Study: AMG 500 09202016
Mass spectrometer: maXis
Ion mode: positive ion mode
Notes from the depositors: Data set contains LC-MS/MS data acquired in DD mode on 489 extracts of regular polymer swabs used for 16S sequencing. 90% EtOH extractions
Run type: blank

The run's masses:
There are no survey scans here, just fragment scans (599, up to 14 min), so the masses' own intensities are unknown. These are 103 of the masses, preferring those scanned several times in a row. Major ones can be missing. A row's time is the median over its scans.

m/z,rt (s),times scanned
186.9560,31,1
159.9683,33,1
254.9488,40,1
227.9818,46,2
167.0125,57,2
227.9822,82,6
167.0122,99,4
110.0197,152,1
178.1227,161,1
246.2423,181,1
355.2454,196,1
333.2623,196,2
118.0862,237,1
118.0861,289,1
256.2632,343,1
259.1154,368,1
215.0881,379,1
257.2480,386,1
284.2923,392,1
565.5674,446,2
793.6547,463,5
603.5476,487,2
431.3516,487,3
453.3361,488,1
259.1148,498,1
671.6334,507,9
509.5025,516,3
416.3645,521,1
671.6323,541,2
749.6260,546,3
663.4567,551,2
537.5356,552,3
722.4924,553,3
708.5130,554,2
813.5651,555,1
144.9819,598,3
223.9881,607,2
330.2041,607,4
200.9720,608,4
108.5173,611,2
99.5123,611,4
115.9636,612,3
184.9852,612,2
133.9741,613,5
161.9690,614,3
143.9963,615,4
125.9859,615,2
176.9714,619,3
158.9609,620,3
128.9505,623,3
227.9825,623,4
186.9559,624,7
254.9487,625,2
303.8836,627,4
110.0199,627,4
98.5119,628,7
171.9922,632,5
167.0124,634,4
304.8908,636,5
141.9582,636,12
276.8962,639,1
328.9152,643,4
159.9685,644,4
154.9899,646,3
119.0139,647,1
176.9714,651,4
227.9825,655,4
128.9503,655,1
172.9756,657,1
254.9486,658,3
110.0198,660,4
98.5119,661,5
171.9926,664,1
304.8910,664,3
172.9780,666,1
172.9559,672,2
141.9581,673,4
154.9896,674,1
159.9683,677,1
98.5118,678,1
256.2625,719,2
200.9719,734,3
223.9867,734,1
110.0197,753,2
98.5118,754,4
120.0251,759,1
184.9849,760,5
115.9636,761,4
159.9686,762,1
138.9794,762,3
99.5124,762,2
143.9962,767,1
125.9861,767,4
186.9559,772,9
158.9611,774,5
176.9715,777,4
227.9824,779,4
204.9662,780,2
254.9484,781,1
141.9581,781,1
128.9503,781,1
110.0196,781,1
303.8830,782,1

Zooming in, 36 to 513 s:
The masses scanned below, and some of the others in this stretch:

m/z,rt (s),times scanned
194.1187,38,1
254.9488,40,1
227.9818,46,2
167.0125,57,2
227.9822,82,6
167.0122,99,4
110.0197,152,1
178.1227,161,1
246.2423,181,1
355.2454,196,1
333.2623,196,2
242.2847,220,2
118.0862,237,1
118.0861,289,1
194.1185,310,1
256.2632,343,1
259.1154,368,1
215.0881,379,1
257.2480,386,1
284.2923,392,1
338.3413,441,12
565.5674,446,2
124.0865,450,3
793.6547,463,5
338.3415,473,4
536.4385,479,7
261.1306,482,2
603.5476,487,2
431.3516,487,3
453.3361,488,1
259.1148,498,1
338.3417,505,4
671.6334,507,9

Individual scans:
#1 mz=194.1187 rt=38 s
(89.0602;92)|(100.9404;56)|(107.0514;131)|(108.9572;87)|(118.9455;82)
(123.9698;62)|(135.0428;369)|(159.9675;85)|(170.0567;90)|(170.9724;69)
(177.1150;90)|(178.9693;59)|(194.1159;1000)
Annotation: Tentative composition C11H16NO2+. This scan alone may not settle the call.

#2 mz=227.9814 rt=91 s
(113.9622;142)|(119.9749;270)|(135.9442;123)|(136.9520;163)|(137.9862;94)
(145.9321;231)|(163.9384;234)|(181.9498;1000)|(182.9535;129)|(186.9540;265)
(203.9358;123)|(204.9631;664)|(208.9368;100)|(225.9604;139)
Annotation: Likely inorganic or metal-containing ion.

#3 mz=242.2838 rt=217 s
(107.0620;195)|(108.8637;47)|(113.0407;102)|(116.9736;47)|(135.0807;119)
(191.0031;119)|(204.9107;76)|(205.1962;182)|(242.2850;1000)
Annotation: Tentative composition C16H36N+.

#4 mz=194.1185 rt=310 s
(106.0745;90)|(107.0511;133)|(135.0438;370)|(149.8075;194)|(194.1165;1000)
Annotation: Losses from the precursor: C3H9N to 135.0438. Tentative composition C11H16NO2+. This scan alone may not settle the call.

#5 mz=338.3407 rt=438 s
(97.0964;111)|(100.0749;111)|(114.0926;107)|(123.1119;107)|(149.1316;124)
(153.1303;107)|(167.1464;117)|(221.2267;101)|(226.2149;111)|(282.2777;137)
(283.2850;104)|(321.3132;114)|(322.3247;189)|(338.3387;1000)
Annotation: Losses from the precursor: NH3 to 321.3132, C4H8 to 282.2777. Fragments: 282.2777 C18H36NO+, 149.1316 C11H17+. Likely formula C22H43NO ([M+H]+, ion C22H44NO+).

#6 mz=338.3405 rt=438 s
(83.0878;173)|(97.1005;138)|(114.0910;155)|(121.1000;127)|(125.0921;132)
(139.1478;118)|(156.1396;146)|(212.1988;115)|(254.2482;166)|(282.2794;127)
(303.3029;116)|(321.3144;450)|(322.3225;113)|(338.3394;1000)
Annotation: Losses from the precursor: NH3 to 321.3144, H2O + NH3 to 303.3029. Fragments: 321.3144 C22H41O+, 282.2794 C18H36NO+, 254.2482 C16H32NO+, 121.1000 C9H13+, 114.0910 C6H12NO+, 97.1005 C7H13+. A weak lead: FA 22:1 amide, C22H43NO, [M+H]+.

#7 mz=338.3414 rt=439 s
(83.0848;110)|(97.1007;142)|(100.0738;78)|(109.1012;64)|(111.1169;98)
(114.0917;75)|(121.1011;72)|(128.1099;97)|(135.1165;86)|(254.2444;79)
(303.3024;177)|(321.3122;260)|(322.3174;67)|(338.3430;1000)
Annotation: Losses from the precursor: H2O + NH3 to 303.3024. Peaks explained: 303.3024 C22H39+, 135.1165 C10H15+, 114.0917 C6H12NO+, 111.1169 C8H15+, 97.1007 C7H13+, 83.0848 C6H11+. The ion is C22H44NO+.

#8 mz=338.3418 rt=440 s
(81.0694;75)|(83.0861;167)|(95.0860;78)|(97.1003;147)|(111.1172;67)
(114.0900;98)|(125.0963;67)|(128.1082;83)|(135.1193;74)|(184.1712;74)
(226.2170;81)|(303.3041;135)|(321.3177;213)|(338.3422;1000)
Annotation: Losses from the precursor: H2O + NH3 to 303.3041. Fragment formulas: 97.1003 C7H13+, 83.0861 C6H11+. The ion is C22H44NO+.

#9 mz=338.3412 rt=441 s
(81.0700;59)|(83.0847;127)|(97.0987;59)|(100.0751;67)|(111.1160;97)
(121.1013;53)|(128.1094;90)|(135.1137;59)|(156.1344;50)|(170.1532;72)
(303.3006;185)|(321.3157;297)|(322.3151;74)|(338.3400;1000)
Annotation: Losses from the precursor: NH3 to 321.3157. Likely formula C22H43NO ([M+H]+, ion C22H44NO+). This scan alone may not settle the call.

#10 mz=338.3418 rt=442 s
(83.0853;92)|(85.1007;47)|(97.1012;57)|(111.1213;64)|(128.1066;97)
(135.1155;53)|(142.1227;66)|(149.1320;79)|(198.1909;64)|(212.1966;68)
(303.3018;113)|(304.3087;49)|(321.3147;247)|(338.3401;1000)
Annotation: Losses from the precursor: NH3 to 321.3147. Peaks explained: 321.3147 C22H41O+, 128.1066 C7H14NO+. A weak lead: FA 22:1 amide, C22H43NO, [M+H]+.

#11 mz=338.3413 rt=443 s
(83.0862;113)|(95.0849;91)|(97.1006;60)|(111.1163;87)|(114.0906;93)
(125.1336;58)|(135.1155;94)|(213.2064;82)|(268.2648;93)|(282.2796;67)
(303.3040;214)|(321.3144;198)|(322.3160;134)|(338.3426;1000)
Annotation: Losses from the precursor: NH3 to 321.3144, H2O + NH3 to 303.3040, C4H8 to 282.2796. A weak lead: FA 22:1 amide, C22H43NO, [M+H]+.

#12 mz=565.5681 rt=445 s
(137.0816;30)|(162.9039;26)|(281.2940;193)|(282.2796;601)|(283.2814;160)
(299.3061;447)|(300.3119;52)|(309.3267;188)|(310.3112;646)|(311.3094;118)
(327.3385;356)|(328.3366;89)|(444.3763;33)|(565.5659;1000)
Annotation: Fragments: 327.3385 C20H43N2O+, 310.3112 C20H40NO+, 309.3267 C20H41N2+, 299.3061 C18H39N2O+, 282.2796 C18H36NO+, 281.2940 C18H37N2+. Likely N-[2-(hexadecanoylamino)ethyl]octadecanamide, CCCCCCCCCCCCCCCCCC(=O)NCCNC(=O)CCCCCCCCCCCCCCC or a close isomer (C36H72N2O2, [M+H]+).

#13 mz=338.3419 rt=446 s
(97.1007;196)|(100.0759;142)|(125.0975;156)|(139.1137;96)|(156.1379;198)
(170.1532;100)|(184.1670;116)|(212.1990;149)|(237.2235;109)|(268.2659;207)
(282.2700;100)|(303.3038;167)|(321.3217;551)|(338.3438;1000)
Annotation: Losses from the precursor: H2O + NH3 to 303.3038. The ion is C22H44NO+. This scan alone may not settle the call.

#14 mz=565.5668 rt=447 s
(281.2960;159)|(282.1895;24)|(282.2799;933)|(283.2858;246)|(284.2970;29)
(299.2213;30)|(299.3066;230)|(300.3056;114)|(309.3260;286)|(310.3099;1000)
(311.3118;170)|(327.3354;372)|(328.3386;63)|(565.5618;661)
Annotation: Likely N-[2-(hexadecanoylamino)ethyl]octadecanamide, CCCCCCCCCCCCCCCCCC(=O)NCCNC(=O)CCCCCCCCCCCCCCC or a close isomer (C36H72N2O2, [M+H]+). Likely class: Fatty Acyls.

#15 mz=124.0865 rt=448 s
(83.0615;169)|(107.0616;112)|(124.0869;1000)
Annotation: Tentative composition C6H10N3+. This scan alone may not settle the call.

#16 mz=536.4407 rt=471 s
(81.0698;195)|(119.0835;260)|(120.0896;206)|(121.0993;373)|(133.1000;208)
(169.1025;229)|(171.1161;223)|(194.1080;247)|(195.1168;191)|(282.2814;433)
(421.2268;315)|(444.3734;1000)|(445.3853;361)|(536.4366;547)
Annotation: Formula: undetermined. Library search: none.

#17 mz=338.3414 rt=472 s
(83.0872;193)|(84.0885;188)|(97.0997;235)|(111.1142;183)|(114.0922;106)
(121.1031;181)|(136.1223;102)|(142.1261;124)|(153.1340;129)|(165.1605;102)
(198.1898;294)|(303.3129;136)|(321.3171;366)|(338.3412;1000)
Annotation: The ion is C22H44NO+.

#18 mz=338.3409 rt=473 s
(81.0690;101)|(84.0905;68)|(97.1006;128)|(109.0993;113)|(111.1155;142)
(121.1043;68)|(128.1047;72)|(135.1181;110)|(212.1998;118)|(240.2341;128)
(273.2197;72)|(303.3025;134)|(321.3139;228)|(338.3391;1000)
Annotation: Losses from the precursor: NH3 to 321.3139, H2O + NH3 to 303.3025. Peaks explained: 321.3139 C22H41O+, 303.3025 C22H39+, 212.1998 C13H26NO+, 97.1006 C7H13+, 81.0690 C6H9+. Probably FA 22:1 amide, C22H43NO, as [M+H]+.

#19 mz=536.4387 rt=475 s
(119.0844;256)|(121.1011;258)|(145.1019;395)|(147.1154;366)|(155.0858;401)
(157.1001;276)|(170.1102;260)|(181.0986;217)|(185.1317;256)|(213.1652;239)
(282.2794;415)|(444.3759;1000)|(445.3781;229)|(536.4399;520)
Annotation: Formula: undetermined. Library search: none.

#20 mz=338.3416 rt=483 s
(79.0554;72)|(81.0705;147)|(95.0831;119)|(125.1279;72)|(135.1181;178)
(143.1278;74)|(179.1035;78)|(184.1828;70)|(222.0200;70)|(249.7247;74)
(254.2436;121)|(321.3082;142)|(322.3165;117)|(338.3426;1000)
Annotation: The ion is C22H44NO+. This scan alone may not settle the call.

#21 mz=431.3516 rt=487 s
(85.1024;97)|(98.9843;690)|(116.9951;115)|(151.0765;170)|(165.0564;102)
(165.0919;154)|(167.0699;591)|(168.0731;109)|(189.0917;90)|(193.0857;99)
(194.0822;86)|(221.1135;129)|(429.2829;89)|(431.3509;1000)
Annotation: Tentative composition C28H47O3+. This scan alone may not settle the call.

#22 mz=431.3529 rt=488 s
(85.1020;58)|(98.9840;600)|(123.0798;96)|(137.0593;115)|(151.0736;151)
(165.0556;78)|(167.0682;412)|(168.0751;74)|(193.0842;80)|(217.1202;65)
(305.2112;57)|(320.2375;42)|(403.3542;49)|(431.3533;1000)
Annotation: Tentative composition C28H47O3+. This scan alone may not settle the call. Much of the strong signal is not assigned to this ion.

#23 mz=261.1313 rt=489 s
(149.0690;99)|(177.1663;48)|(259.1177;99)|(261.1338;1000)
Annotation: Tentative composition C11H18N4NaO2+.

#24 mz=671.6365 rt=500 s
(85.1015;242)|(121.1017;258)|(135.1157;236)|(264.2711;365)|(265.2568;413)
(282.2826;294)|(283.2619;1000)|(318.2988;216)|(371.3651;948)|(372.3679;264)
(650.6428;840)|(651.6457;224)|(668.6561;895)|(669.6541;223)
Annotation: Formula: undetermined. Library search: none.

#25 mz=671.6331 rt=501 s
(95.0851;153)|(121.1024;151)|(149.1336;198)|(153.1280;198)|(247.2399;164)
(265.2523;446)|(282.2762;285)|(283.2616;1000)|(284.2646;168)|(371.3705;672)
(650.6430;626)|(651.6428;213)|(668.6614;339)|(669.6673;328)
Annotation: Formula: undetermined. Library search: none.

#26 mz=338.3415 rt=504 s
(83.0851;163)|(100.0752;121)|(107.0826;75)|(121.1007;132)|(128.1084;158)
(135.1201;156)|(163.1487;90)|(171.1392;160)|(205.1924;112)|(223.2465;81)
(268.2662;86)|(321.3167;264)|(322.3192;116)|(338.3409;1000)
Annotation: Fragments: 321.3167 C22H41O+, 121.1007 C9H13+, 83.0851 C6H11+. Tentative composition C22H44NO+.

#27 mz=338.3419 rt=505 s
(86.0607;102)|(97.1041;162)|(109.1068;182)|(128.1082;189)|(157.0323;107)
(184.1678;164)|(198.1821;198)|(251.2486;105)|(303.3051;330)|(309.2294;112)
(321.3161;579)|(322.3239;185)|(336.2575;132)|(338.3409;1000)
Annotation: Losses from the precursor: NH3 to 321.3161, H2O + NH3 to 303.3051. Assigned ions: 321.3161 C22H41O+, 303.3051 C22H39+, 86.0607 C4H8NO+. Probably FA 22:1 amide, C22H43NO, as [M+H]+.

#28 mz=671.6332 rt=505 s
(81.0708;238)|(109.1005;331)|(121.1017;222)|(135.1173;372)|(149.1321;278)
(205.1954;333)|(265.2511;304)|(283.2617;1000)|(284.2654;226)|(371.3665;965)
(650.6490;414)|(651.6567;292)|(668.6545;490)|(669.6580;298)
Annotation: Assigned ions: 371.3665 C27H47+, 283.2617 C18H35O2+, 265.2511 C18H33O+, 205.1954 C15H25+, 135.1173 C10H15+, 109.1005 C8H13+. Tentative composition C45H83O3+.
Chance of each structure for C45H82O3 [M+H]+: CCCCCCC(O)CCCCCCCCCCC(=O)OC1CCC2(C)C(CCC3C2CCC2(C)C(C(C)CCCC(C)C)CCC32)C1 17%; CCCCCCC(O)CCCCCCCCCCC(=O)OCC(C)CCCC(C)C1CCC2C3CCC4CCCCC4(C)C3CCC12C (in silico) 3%; something else 80%

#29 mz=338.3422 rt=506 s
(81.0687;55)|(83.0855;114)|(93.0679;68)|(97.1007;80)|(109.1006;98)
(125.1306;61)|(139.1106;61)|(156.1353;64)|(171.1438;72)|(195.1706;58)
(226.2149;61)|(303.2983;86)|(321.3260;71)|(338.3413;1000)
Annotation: Assigned ions: 139.1106 C9H15O+, 109.1006 C8H13+, 97.1007 C7H13+, 83.0855 C6H11+. Tentative composition C22H44NO+.

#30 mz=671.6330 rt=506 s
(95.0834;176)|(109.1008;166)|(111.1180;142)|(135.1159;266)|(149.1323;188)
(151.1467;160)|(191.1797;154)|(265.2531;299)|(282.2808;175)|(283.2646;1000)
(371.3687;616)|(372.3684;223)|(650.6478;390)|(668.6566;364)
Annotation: Assigned product ions: 371.3687 C27H47+, 283.2646 C18H35O2+. Tentative composition C45H83O3+.
Chance of each structure for C45H82O3 [M+H]+: CCCCCCC(O)CCCCCCCCCCC(=O)OC1CCC2(C)C(CCC3C2CCC2(C)C(C(C)CCCC(C)C)CCC32)C1 17%; CCCCCCC(O)CCCCCCCCCCC(=O)OCC(C)CCCC(C)C1CCC2C3CCC4CCCCC4(C)C3CCC12C (in silico) 3%; something else 80%

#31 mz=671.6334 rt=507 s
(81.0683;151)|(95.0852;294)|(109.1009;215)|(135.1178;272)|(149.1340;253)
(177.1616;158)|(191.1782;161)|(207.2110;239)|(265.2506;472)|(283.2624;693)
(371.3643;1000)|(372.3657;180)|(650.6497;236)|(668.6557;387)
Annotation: Candidate ion formulas, none certain: C45H83O3+, score 0.77; C40H83N2O5+, score 0.09. Top candidate: [M+H]+ of C45H82O3. If C45H83O3+: fragment formulas: 371.3643 C27H47+, 283.2624 C18H35O2+, 265.2506 C18H33O+, 207.2110 C15H27+, 109.1009 C8H13+, 95.0852 C7H11+. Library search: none.

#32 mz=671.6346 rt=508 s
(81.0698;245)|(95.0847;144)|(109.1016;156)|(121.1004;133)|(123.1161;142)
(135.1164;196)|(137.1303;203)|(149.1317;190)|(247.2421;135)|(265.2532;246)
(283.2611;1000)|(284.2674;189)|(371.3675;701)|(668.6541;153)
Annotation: Candidate ion formulas, none certain: C45H83O3+, score 0.76. Top candidate: [M+H]+ of C45H82O3. If C45H83O3+: assigned ions: 371.3675 C27H47+, 283.2611 C18H35O2+, 265.2532 C18H33O+, 149.1317 C11H17+, 135.1164 C10H15+, 81.0698 C6H9+. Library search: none.

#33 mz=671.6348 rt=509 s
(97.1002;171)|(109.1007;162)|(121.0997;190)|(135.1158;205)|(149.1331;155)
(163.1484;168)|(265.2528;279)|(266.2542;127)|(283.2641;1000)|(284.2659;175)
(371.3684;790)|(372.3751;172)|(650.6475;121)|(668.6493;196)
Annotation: Candidate ion formulas, none certain: C45H83O3+, score 0.65. Top candidate: [M+H]+ of C45H82O3. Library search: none.

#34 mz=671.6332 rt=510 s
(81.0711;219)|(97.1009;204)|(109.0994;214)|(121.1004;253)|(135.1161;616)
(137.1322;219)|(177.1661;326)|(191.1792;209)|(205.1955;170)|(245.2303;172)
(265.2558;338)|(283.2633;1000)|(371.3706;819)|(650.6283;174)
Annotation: Peaks explained: 283.2633 C18H35O2+, 135.1161 C10H15+, 121.1004 C9H13+. Tentative composition C45H83O3+.

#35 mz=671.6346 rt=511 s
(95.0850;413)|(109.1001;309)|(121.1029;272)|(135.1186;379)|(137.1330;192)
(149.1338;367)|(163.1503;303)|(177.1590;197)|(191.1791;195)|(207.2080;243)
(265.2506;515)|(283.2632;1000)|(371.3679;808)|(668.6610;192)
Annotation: Candidate ion formulas, none certain: C45H83O3+, score 0.69. Top candidate: [M+H]+ of C45H82O3. If C45H83O3+: assigned product ions: 371.3679 C27H47+, 283.2632 C18H35O2+, 265.2506 C18H33O+, 191.1791 C14H23+, 109.1001 C8H13+, 95.0850 C7H11+. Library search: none.

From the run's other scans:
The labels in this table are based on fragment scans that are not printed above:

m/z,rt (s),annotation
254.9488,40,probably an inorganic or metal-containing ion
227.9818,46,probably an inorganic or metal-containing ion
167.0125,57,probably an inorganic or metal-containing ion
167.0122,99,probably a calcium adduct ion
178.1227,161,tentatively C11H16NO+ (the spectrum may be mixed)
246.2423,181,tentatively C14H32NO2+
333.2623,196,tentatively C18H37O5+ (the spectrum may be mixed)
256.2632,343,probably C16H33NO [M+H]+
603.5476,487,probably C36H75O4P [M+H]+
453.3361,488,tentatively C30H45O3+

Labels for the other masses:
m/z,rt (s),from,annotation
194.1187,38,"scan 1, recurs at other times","tentatively C11H16NO2+ (perhaps background, or a peak's tail)"
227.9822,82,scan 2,probably an inorganic or metal-containing ion
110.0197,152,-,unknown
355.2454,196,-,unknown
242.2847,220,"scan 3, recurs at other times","tentatively C16H36N+ (perhaps background, or a peak's tail)"
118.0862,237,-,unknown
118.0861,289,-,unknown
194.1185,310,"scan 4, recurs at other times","tentatively C11H16NO2+ (perhaps background, or a peak's tail)"
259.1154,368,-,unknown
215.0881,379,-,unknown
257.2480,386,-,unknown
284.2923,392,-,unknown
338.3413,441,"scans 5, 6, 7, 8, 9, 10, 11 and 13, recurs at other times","tentatively FA 22:1 amide, C22H43NO [M+H]+, usually a lab contaminant (perhaps background, or a peak's tail)"
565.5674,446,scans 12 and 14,"likely N-[2-(hexadecanoylamino)ethyl]octadecanamide or an isomer, C36H72N2O2 [M+H]+, usually a lab contaminant"
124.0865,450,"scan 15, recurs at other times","tentatively C6H10N3+ (perhaps background, or a peak's tail)"
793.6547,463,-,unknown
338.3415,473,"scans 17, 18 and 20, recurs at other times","likely FA 22:1 amide, C22H43NO [M+H]+, usually a lab contaminant (perhaps background, or a peak's tail)"
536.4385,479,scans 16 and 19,unknown
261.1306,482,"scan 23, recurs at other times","tentatively C11H18N4NaO2+ (perhaps background, or a peak's tail)"
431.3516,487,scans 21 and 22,tentatively C28H47O3+
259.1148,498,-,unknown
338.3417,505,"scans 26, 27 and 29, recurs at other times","likely FA 22:1 amide, C22H43NO [M+H]+, usually a lab contaminant (perhaps background, or a peak's tail)"
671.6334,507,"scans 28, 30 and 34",tentatively C45H83O3+